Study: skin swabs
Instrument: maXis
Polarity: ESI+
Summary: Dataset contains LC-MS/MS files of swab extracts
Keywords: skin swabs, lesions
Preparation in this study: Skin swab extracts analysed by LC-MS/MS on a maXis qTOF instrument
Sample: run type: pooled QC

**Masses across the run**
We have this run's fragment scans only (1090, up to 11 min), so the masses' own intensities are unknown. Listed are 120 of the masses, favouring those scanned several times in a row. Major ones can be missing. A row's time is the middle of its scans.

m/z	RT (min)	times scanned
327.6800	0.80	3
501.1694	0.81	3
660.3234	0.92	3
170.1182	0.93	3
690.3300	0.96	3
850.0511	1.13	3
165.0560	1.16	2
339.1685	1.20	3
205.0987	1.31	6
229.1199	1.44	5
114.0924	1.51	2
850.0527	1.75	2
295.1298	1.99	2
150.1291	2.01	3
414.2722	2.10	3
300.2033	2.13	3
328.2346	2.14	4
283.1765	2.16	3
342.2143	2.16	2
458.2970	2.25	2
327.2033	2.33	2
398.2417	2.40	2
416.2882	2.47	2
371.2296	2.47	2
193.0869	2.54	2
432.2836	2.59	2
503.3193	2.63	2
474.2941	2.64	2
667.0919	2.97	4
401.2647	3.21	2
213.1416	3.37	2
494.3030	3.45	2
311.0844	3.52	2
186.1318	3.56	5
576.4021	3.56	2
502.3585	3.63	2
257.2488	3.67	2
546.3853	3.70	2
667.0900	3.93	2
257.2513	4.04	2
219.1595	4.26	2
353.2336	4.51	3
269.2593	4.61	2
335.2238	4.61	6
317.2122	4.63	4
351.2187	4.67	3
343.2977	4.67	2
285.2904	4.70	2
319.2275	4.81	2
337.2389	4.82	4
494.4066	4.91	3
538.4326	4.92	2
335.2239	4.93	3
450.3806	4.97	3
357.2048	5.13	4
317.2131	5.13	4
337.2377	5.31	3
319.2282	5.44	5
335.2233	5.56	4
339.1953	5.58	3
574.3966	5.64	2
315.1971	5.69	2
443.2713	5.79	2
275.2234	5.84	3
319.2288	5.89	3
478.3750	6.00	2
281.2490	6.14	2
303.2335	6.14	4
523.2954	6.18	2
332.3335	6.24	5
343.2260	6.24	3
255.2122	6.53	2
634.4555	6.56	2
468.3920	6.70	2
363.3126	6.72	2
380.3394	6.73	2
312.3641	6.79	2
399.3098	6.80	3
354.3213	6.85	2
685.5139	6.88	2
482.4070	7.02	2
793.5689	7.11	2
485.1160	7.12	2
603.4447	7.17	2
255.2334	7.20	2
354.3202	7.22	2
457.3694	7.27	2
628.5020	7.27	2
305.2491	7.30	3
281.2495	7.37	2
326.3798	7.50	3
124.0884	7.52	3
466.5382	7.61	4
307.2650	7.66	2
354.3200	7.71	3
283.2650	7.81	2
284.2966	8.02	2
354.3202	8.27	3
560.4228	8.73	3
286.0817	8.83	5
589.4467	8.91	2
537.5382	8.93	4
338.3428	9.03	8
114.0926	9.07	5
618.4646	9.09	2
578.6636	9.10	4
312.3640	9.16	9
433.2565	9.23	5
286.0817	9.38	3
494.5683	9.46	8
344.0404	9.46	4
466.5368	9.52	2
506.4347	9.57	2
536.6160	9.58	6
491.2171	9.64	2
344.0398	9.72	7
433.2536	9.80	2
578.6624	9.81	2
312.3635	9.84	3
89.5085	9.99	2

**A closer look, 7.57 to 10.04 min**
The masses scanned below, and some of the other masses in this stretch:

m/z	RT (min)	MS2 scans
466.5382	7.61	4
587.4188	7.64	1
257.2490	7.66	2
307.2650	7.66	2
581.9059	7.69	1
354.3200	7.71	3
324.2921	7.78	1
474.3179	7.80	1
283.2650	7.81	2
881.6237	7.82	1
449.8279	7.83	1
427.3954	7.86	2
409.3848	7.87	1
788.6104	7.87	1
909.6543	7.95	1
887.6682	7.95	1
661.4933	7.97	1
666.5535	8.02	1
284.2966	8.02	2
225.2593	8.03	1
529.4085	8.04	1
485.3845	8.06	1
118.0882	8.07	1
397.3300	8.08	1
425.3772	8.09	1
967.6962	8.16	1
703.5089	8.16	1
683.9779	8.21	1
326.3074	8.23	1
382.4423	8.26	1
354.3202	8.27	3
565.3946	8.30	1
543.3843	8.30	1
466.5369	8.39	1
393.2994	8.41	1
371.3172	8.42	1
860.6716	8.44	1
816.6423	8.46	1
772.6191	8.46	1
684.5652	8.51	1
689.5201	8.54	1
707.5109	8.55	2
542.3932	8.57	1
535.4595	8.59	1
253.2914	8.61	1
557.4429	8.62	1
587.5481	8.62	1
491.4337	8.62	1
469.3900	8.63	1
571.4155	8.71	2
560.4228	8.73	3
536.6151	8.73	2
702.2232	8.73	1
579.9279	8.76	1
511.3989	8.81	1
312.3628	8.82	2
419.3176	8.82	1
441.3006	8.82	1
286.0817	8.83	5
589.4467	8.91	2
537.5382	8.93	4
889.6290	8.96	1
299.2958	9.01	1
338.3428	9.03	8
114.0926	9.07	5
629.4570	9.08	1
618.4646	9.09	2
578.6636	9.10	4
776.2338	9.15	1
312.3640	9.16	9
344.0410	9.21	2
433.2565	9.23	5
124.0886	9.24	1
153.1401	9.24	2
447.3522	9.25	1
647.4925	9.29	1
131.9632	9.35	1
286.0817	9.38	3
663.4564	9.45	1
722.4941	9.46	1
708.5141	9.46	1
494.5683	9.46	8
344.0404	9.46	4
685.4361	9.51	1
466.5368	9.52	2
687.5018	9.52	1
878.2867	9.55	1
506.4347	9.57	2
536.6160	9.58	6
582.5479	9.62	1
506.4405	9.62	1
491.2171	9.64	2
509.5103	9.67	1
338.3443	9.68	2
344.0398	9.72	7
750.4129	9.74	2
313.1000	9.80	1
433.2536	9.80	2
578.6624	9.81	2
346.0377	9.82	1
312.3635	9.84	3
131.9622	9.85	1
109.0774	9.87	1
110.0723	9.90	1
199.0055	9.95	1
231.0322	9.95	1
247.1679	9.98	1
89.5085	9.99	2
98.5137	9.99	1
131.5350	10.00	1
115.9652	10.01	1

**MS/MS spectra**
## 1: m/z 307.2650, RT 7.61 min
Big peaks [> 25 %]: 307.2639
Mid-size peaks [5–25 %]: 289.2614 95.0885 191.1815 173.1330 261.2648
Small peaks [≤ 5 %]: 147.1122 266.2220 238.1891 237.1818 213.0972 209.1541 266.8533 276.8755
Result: Composition C20H35O2+; not identified further. This scan alone may not settle the call.

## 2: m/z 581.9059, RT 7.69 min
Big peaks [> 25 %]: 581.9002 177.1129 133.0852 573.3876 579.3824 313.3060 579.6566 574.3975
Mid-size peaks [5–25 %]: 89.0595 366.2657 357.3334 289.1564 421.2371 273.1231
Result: By mass alone: 89.0595 C4H9O2+. Possible markers: 89.0595 (polyethylene glycol unit).

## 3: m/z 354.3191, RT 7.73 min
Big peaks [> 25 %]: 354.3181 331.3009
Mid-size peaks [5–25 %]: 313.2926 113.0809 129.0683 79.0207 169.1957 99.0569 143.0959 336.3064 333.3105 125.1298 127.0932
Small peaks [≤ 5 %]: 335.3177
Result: Neutral losses: H2O to 336.3064. By mass alone: 169.1957 C12H25+, 99.0569 C4H7N2O+.

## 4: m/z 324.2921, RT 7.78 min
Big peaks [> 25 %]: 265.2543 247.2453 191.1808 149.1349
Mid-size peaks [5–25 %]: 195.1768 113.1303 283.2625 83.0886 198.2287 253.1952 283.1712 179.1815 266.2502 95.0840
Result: Tentative composition C20H38NO2+. Some main peaks are unassigned, so the spectrum may be mixed.

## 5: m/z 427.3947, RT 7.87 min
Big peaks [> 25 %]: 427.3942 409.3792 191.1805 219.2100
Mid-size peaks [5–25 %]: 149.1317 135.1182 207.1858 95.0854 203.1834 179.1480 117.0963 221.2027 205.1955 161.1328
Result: Composition C30H51O+; not identified further. Estimated probability 0.99. Likely class: Prenol lipids.
Fragment ions: 95.0854 C7H11+; 135.1182 C10H15+; 149.1317 C11H17+; 161.1328 C12H17+; 191.1805 C14H23+; 205.1955 C15H25+; 219.2100 C16H27+; 409.3792 C30H49+ (H2O lost); 427.3942 precursor

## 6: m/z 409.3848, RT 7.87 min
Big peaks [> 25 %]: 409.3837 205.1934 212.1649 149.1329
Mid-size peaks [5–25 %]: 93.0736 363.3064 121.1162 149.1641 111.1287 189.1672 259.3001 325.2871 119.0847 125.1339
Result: Tentative composition C30H49+. This scan alone may not settle the call. Some main peaks are unassigned, so the spectrum may be mixed.

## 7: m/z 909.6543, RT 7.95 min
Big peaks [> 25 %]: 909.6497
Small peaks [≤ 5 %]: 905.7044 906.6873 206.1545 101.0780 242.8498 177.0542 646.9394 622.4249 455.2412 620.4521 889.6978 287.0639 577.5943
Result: Tentative composition C46H94NaO15+. Another ion of the same compound would help confirm this.

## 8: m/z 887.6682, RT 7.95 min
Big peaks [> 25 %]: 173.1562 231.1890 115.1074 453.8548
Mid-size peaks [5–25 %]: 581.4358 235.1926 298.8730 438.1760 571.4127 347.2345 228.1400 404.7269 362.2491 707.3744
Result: Tentative composition C46H95O15+. This scan alone may not settle the call. Some main peaks are unassigned, so the spectrum may be mixed.

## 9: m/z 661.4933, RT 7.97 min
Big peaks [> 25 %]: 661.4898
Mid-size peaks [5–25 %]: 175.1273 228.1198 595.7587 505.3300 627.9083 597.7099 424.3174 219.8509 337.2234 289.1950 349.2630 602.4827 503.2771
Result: Tentative composition C34H70NaO10+. Another ion of the same compound would help confirm this.

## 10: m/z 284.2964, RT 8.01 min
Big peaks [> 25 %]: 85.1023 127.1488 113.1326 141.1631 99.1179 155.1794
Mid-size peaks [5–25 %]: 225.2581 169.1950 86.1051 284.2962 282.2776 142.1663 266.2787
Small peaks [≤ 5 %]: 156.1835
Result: Composition C18H38NO+; not identified further. Estimated probability 0.94.
Fragment ions: 85.1023 C6H13+ (C12H25NO lost); 99.1179 C7H15+ (C11H23NO lost); 113.1326 C8H17+ (C10H21NO lost); 127.1488 C9H19+ (C9H19NO lost); 141.1631 C10H21+ (C8H17NO lost); 155.1794 C11H23+ (C7H15NO lost); 169.1950 C12H25+ (C6H13NO lost); 225.2581 C16H33+ (C2H5NO lost); 284.2962 precursor

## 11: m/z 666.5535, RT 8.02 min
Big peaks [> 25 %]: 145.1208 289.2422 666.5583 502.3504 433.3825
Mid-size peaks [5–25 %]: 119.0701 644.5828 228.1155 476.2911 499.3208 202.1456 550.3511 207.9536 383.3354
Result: Tentative composition C36H76NO9+. This scan alone may not settle the call.

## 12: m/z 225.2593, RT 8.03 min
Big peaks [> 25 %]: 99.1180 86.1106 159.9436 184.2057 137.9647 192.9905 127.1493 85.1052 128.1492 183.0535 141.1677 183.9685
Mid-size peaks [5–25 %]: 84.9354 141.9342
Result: Composition C16H33+; not identified further. This scan alone may not settle the call. Some main peaks are unassigned, so the spectrum may be mixed.

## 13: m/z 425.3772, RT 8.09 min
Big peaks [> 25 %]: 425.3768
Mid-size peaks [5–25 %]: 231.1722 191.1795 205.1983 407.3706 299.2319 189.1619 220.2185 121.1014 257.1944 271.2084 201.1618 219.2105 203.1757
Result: Composition C30H49O+; not identified further. Estimated probability 0.97.
Fragment ions: 121.1014 C9H13+; 189.1619 C14H21+; 191.1795 C14H23+; 201.1618 C15H21+; 219.2105 C16H27+; 231.1722 C16H23O+ (C14H26 lost); 271.2084 C19H27O+ (C11H22 lost); 407.3706 C30H47+ (H2O lost); 425.3768 precursor

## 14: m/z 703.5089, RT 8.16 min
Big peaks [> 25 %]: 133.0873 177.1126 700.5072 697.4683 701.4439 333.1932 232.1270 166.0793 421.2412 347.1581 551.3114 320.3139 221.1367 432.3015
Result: Not annotated.

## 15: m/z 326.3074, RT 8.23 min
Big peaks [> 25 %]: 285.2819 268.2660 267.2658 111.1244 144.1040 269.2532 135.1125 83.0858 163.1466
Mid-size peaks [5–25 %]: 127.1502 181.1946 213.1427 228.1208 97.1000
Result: Composition C20H40NO2+; not identified further. This scan alone may not settle the call. Some main peaks are unassigned, so the spectrum may be mixed.

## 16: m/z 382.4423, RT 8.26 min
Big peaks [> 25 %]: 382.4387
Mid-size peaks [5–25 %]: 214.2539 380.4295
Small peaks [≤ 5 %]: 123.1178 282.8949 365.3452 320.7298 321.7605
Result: Tentatively Didodecyl-dimethylammonium, CCCCCCCCCCCC[N+](C)(C)CCCCCCCCCCCC or a related isomer (C26H56N, [M]+).

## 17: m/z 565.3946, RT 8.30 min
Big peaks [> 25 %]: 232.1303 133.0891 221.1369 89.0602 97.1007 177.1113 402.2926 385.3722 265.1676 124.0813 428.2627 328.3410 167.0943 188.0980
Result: By mass alone: 97.1007 C7H13+, 89.0602 C4H9O2+. Possible markers: 89.0602 (polyethylene glycol unit).

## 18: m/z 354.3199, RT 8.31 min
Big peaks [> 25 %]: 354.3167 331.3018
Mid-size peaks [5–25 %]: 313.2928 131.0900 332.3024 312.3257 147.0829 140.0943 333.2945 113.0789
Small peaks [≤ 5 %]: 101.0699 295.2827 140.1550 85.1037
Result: By mass alone: 101.0699 C4H9N2O+.

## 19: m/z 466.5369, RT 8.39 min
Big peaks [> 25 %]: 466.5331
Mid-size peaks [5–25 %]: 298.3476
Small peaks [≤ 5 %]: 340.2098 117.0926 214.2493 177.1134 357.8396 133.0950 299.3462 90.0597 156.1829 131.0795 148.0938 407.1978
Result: By mass alone: 131.0795 C5H11N2O2+, 117.0926 C6H13O2+.

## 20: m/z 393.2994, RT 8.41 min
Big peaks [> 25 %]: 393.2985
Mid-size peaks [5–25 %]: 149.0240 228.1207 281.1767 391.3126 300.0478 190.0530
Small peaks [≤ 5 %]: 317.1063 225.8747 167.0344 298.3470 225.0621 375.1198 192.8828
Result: Tentative composition C22H42NaO4+. Another ion of the same compound would help confirm this.

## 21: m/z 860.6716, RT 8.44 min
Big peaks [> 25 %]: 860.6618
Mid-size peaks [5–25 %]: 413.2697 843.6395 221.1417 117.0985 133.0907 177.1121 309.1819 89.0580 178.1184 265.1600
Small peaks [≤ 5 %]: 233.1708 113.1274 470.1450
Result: Neutral losses: NH3 to 843.6395. By mass alone: 89.0580 C4H9O2+. Possible markers: 89.0580 (polyethylene glycol unit).

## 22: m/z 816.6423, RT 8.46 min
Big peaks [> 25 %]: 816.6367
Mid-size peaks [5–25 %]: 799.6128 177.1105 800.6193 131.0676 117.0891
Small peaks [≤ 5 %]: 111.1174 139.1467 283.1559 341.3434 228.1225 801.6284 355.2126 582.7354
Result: Tentative composition C42H90NO13+. This scan alone may not settle the call.

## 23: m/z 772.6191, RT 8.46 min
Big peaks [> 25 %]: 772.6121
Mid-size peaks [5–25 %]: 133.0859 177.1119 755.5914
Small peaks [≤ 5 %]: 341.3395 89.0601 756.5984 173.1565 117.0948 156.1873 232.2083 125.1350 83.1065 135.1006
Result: Tentative composition C40H86NO12+. This scan alone may not settle the call. Estimated probability 0.73.
Fragment ions: 89.0601 C4H9O2+; 133.0859 C6H13O3+; 135.1006 C6H15O3+; 177.1119 C8H17O4+; 232.2083 C16H26N+; 341.3395 C22H45O2+; 755.5914 C40H83O12+ (NH3 lost); 772.6121 precursor

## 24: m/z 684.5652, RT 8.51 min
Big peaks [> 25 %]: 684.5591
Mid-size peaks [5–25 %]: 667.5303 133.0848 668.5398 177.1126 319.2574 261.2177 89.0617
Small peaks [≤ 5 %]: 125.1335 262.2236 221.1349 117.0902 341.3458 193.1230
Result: Tentative composition C36H78NO10+. Another ion of the same compound would help confirm this.

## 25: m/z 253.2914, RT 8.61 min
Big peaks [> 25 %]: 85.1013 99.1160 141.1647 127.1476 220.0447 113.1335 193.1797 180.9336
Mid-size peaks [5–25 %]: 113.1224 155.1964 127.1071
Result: Tentative composition C18H37+. Estimated probability 0.66.
Fragment ions: 85.1013 C6H13+ (C12H24 lost); 99.1160 C7H15+ (C11H22 lost); 113.1335 C8H17+ (C10H20 lost); 127.1476 C9H19+ (C9H18 lost); 141.1647 C10H21+ (C8H16 lost)

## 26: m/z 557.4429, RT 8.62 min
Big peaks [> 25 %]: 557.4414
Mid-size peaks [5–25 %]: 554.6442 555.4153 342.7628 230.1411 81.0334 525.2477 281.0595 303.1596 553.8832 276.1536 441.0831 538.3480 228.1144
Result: Tentative composition C30H62NaO7+. Another ion of the same compound would help confirm this.

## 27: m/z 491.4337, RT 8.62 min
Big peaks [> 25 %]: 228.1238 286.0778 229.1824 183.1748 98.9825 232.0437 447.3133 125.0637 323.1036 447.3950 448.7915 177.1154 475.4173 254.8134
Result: Tentative composition C28H59O6+. This scan alone may not settle the call. Some main peaks are unassigned, so the spectrum may be mixed.

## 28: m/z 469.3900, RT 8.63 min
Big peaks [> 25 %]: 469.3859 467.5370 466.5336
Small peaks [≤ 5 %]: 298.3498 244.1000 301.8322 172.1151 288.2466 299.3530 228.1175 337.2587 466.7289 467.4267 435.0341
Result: Tentative composition C26H54NaO5+. Another ion of the same compound would help confirm this.

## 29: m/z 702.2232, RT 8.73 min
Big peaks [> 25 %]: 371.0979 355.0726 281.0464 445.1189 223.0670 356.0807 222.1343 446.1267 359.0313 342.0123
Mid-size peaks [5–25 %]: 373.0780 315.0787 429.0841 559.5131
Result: Formula candidates: C30H40NO18+ 0.42.

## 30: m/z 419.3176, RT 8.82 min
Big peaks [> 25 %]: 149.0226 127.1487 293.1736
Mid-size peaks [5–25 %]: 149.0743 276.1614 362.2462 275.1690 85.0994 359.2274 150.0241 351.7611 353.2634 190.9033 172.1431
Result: Tentatively Diisononyl phthalate, CC(C)CCCCCCOC(=O)c1ccccc1C(=O)OCCCCCCC(C)C or a related isomer (C26H42O4, [M+H]+). Estimated probability 0.61. Likely class: Benzene and substituted derivatives.
Chance of each structure for C26H42O4 [M+H]+: Diisononyl phthalate, CC(C)CCCCCCOC(=O)c1ccccc1C(=O)OCCCCCCC(C)C, p=0.41; Bis(3,5,5-trimethylhexyl) phthalate, CC(CCOC(=O)c1ccccc1C(=O)OCCC(C)CC(C)(C)C)CC(C)(C)C, p=0.10; Dinonyl phthalate, CCCCCCCCCOC(=O)c1ccccc1C(=O)OCCCCCCCCC, p=0.07; bis(2,3-dimethylheptan-2-yl) benzene-1,2-dicarboxylate, CCCCC(C)C(C)(C)OC(=O)c1ccccc1C(=O)OC(C)(C)C(C)CCCC, p=0.05; Di(2,6-dimethyl-4-heptyl) phthalate, CC(C)CC(CC(C)C)OC(=O)c1ccccc1C(=O)OC(CC(C)C)CC(C)C, p=0.04; not listed, p=0.33
Fragment ions: 85.0994 C6H13+; 127.1487 C9H19+; 149.0226 C8H5O3+; 293.1736 C17H25O4+ (C9H18 lost)

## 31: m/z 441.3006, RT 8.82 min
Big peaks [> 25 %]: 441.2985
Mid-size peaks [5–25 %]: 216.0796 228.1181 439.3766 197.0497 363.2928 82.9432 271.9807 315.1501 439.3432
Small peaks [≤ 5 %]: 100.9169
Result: Comes out with scan 30, and together they fit one molecule, C26H42O4, as [M+H]+ there and [M+Na]+ here. The ion is then C26H42NaO4+.

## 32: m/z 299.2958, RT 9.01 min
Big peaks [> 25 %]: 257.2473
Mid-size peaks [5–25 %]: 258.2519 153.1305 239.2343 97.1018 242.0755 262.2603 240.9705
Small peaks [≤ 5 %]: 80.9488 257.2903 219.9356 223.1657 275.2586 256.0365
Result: Ion C19H39O2+, likely [M+H]+ of C19H38O2; structure open. Estimated probability 0.95. Likely class: Fatty Acyls.
Chance of each structure for C19H38O2 [M+H]+: Isopropyl palmitate, CCCCCCCCCCCCCCCC(=O)OC(C)C, p=0.52; Propyl palmitate, CCCCCCCCCCCCCCCC(=O)OCCC, p=0.05; not listed, p=0.43
Fragment ions: 97.1018 C7H13+; 239.2343 C16H31O+ (C3H8O lost); 257.2473 C16H33O2+ (C3H6 lost)

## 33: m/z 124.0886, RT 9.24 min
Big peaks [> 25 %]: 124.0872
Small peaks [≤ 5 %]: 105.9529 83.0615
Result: Tentative composition C6H10N3+.

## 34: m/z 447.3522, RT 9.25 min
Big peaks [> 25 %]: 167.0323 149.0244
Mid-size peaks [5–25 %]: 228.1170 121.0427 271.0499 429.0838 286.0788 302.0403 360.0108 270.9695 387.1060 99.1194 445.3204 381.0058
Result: Tentative composition C28H47O4+. This scan alone may not settle the call. Estimated probability 0.79.
Fragment ions: 149.0244 C8H5O3+; 167.0323 C8H7O4+

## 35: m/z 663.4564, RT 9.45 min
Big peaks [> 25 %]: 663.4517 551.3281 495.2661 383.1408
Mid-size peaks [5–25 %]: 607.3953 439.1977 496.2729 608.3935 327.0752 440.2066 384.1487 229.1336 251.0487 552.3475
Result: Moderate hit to Tris(2,4-di-tert-butylphenyl)phosphate, CC(C)(C)c1ccc(OP(=O)(Oc2ccc(C(C)(C)C)cc2C(C)(C)C)Oc2ccc(C(C)(C)C)cc2C(C)(C)C)c(C(C)(C)C)c1; C42H63O4P as [M+H]+. The formula is firmer than the structure. Class: Organic acids and derivatives / Organic phosphoric acids and derivatives.
Fragment ions: 327.0752 C18H16O4P+; 383.1408 C22H24O4P+; 495.2661 C30H40O4P+ (C12H24 lost); 551.3281 C34H48O4P+ (C8H16 lost); 607.3953 C38H56O4P+ (C4H8 lost); 663.4517 precursor

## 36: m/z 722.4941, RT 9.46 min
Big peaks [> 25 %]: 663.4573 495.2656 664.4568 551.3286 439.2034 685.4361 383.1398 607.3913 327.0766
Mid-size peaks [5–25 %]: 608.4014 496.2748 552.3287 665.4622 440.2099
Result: Tentative composition C44H69NO5P+. Estimated probability 0.58.
Fragment ions: 439.2034 C26H32O4P+; 495.2656 C30H40O4P+; 551.3286 C34H48O4P+ (C10H21NO lost); 552.3287 C33H47NO4P+ (C11H22O lost); 607.3913 C38H56O4P+ (C6H13NO lost); 663.4573 C42H64O4P+ (C2H5NO lost)

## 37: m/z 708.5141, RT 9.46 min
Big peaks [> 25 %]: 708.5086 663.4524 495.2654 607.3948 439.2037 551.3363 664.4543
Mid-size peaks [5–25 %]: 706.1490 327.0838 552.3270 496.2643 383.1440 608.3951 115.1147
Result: Formula candidates: C37H75NO9P+ 0.27. Neutral losses: C2H7N to 663.4524.

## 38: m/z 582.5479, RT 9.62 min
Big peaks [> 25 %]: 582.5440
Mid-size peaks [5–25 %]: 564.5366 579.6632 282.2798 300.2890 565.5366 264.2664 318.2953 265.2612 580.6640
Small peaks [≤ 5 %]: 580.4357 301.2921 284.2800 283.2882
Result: Composition C36H72NO4+; not identified further. Estimated probability 0.90.
Fragment ions: 264.2664 C18H34N+; 282.2798 C18H36NO+; 300.2890 C18H38NO2+; 564.5366 C36H70NO3+ (H2O lost); 582.5440 precursor

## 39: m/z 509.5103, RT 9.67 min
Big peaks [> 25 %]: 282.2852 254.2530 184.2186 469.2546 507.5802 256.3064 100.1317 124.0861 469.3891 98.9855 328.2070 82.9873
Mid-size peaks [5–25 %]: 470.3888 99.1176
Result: By mass alone: 99.1176 C7H15+.

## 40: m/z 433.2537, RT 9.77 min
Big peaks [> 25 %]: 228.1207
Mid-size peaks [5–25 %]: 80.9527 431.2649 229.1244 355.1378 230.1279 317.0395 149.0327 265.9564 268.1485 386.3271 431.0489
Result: Tentative composition C18H38N2NaO8+. Another ion of the same compound would help confirm this. Estimated probability 0.74.
Fragment ions: 268.1485 C12H23NNaO4+ (C6H15NO4 lost)

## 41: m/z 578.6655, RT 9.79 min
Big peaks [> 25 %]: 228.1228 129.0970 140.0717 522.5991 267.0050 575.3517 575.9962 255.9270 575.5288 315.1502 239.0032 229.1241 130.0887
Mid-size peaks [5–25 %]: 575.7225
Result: Tentative composition C40H84N+. This scan alone may not settle the call.

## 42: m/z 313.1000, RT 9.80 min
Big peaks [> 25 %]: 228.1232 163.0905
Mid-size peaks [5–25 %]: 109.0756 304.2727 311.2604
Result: Formula candidates: C17H17N2O2S+ 0.29.

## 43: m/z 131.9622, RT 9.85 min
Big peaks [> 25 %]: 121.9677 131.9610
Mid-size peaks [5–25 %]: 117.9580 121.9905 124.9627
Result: Likely inorganic or metal-containing ion. This scan alone may not settle the call. Estimated probability 0.76.

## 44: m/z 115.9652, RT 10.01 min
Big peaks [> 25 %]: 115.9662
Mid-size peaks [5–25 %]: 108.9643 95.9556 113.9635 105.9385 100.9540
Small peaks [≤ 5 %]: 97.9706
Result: Likely inorganic or metal-containing ion. This scan alone may not settle the call. Estimated probability 0.61.

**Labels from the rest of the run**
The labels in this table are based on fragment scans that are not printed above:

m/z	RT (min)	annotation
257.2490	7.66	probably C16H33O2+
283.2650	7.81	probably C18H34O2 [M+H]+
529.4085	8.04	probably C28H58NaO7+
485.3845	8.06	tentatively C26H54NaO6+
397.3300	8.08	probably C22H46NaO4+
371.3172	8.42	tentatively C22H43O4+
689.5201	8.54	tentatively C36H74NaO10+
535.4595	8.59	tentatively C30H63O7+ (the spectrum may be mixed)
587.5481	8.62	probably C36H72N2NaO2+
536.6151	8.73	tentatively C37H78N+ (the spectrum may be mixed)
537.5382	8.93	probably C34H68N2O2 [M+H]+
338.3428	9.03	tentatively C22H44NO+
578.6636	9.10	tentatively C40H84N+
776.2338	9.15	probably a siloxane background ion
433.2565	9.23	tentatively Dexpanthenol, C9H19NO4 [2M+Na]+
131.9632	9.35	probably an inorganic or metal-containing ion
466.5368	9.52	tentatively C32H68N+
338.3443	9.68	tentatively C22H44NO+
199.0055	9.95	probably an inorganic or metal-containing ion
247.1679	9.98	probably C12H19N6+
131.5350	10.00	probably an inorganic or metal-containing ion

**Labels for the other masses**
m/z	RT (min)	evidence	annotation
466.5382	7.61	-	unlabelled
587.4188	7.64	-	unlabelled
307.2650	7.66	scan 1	probably C20H35O2+
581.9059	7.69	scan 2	unlabelled
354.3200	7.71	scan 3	unlabelled
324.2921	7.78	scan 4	tentatively C20H38NO2+ (the spectrum may be mixed)
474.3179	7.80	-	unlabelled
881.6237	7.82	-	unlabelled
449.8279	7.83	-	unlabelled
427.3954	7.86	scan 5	C30H51O+
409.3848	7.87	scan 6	tentatively C30H49+ (the spectrum may be mixed)
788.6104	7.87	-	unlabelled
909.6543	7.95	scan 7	tentatively C46H94NaO15+
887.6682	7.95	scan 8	tentatively C46H95O15+ (the spectrum may be mixed)
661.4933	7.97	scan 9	tentatively C34H70NaO10+
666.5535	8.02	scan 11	tentatively C36H76NO9+
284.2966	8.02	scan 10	C18H38NO+
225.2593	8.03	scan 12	probably C16H33+ (the spectrum may be mixed)
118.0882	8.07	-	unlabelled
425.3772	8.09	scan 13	C30H49O+
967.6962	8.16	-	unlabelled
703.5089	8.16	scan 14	unlabelled
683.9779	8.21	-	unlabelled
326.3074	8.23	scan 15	probably C20H40NO2+ (the spectrum may be mixed)
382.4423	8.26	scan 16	tentatively Didodecyl-dimethylammonium or an isomer, C26H56N [M]+, usually a lab contaminant
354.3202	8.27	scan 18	unlabelled
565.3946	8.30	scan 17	unlabelled
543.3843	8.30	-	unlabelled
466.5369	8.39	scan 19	unlabelled
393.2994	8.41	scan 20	tentatively C22H42NaO4+
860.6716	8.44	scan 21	unlabelled
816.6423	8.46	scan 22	tentatively C42H90NO13+
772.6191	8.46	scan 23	tentatively C40H86NO12+
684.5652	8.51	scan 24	tentatively C36H78NO10+
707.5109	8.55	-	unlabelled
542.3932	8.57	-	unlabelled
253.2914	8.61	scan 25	tentatively C18H37+
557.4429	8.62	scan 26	tentatively C30H62NaO7+
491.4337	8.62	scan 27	tentatively C28H59O6+ (the spectrum may be mixed)
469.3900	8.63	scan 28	tentatively C26H54NaO5+
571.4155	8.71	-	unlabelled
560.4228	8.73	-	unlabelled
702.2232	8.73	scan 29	unlabelled
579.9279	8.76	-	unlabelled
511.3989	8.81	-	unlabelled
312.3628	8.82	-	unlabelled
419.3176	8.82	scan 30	tentatively Diisononyl phthalate or an isomer, C26H42O4 [M+H]+, usually a lab contaminant
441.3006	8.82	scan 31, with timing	probably [M+Na]+ of the molecule that gives 419.3176 (tentatively Diisononyl phthalate or an isomer), usually a lab contaminant
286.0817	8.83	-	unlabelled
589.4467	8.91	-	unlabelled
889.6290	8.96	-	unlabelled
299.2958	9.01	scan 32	probably C19H38O2 [M+H]+
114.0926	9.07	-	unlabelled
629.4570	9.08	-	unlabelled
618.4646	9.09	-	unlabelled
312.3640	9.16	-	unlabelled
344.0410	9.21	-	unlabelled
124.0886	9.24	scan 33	tentatively C6H10N3+
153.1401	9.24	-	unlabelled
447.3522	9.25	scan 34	tentatively C28H47O4+
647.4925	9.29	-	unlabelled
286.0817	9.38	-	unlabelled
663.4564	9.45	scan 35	tentatively Tris(2,4-di-tert-butylphenyl)phosphate or an isomer, C42H63O4P [M+H]+, usually a lab contaminant
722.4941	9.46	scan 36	tentatively C44H69NO5P+
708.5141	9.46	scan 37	unlabelled
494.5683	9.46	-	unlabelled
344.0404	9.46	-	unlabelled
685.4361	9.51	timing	probably [M+Na]+ of the molecule that gives 663.4564 (tentatively Tris(2,4-di-tert-butylphenyl)phosphate or an isomer), usually a lab contaminant
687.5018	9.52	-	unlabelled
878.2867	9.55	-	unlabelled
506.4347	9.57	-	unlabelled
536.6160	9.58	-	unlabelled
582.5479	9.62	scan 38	C36H72NO4+
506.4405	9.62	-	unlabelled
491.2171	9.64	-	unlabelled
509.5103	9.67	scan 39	unlabelled
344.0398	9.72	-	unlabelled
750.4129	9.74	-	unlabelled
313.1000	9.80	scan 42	unlabelled
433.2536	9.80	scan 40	tentatively C18H38N2NaO8+
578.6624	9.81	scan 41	tentatively C40H84N+
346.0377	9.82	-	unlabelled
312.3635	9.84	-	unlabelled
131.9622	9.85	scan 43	probably an inorganic or metal-containing ion
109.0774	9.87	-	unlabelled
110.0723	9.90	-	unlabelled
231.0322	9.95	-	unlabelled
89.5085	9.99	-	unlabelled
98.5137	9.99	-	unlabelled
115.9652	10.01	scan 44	probably an inorganic or metal-containing ion

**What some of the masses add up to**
- At 8.82 min, 2 masses probably come from one molecule, tentatively Diisononyl phthalate or an isomer (C26H42O4), usually a lab contaminant: 419.3176 [M+H]+ and 441.3006 [M+Na]+.
- At 9.45 min, 2 masses probably come from one molecule, tentatively Tris(2,4-di-tert-butylphenyl)phosphate or an isomer (C42H63O4P), usually a lab contaminant: 663.4564 [M+H]+ and 685.4361 [M+Na]+.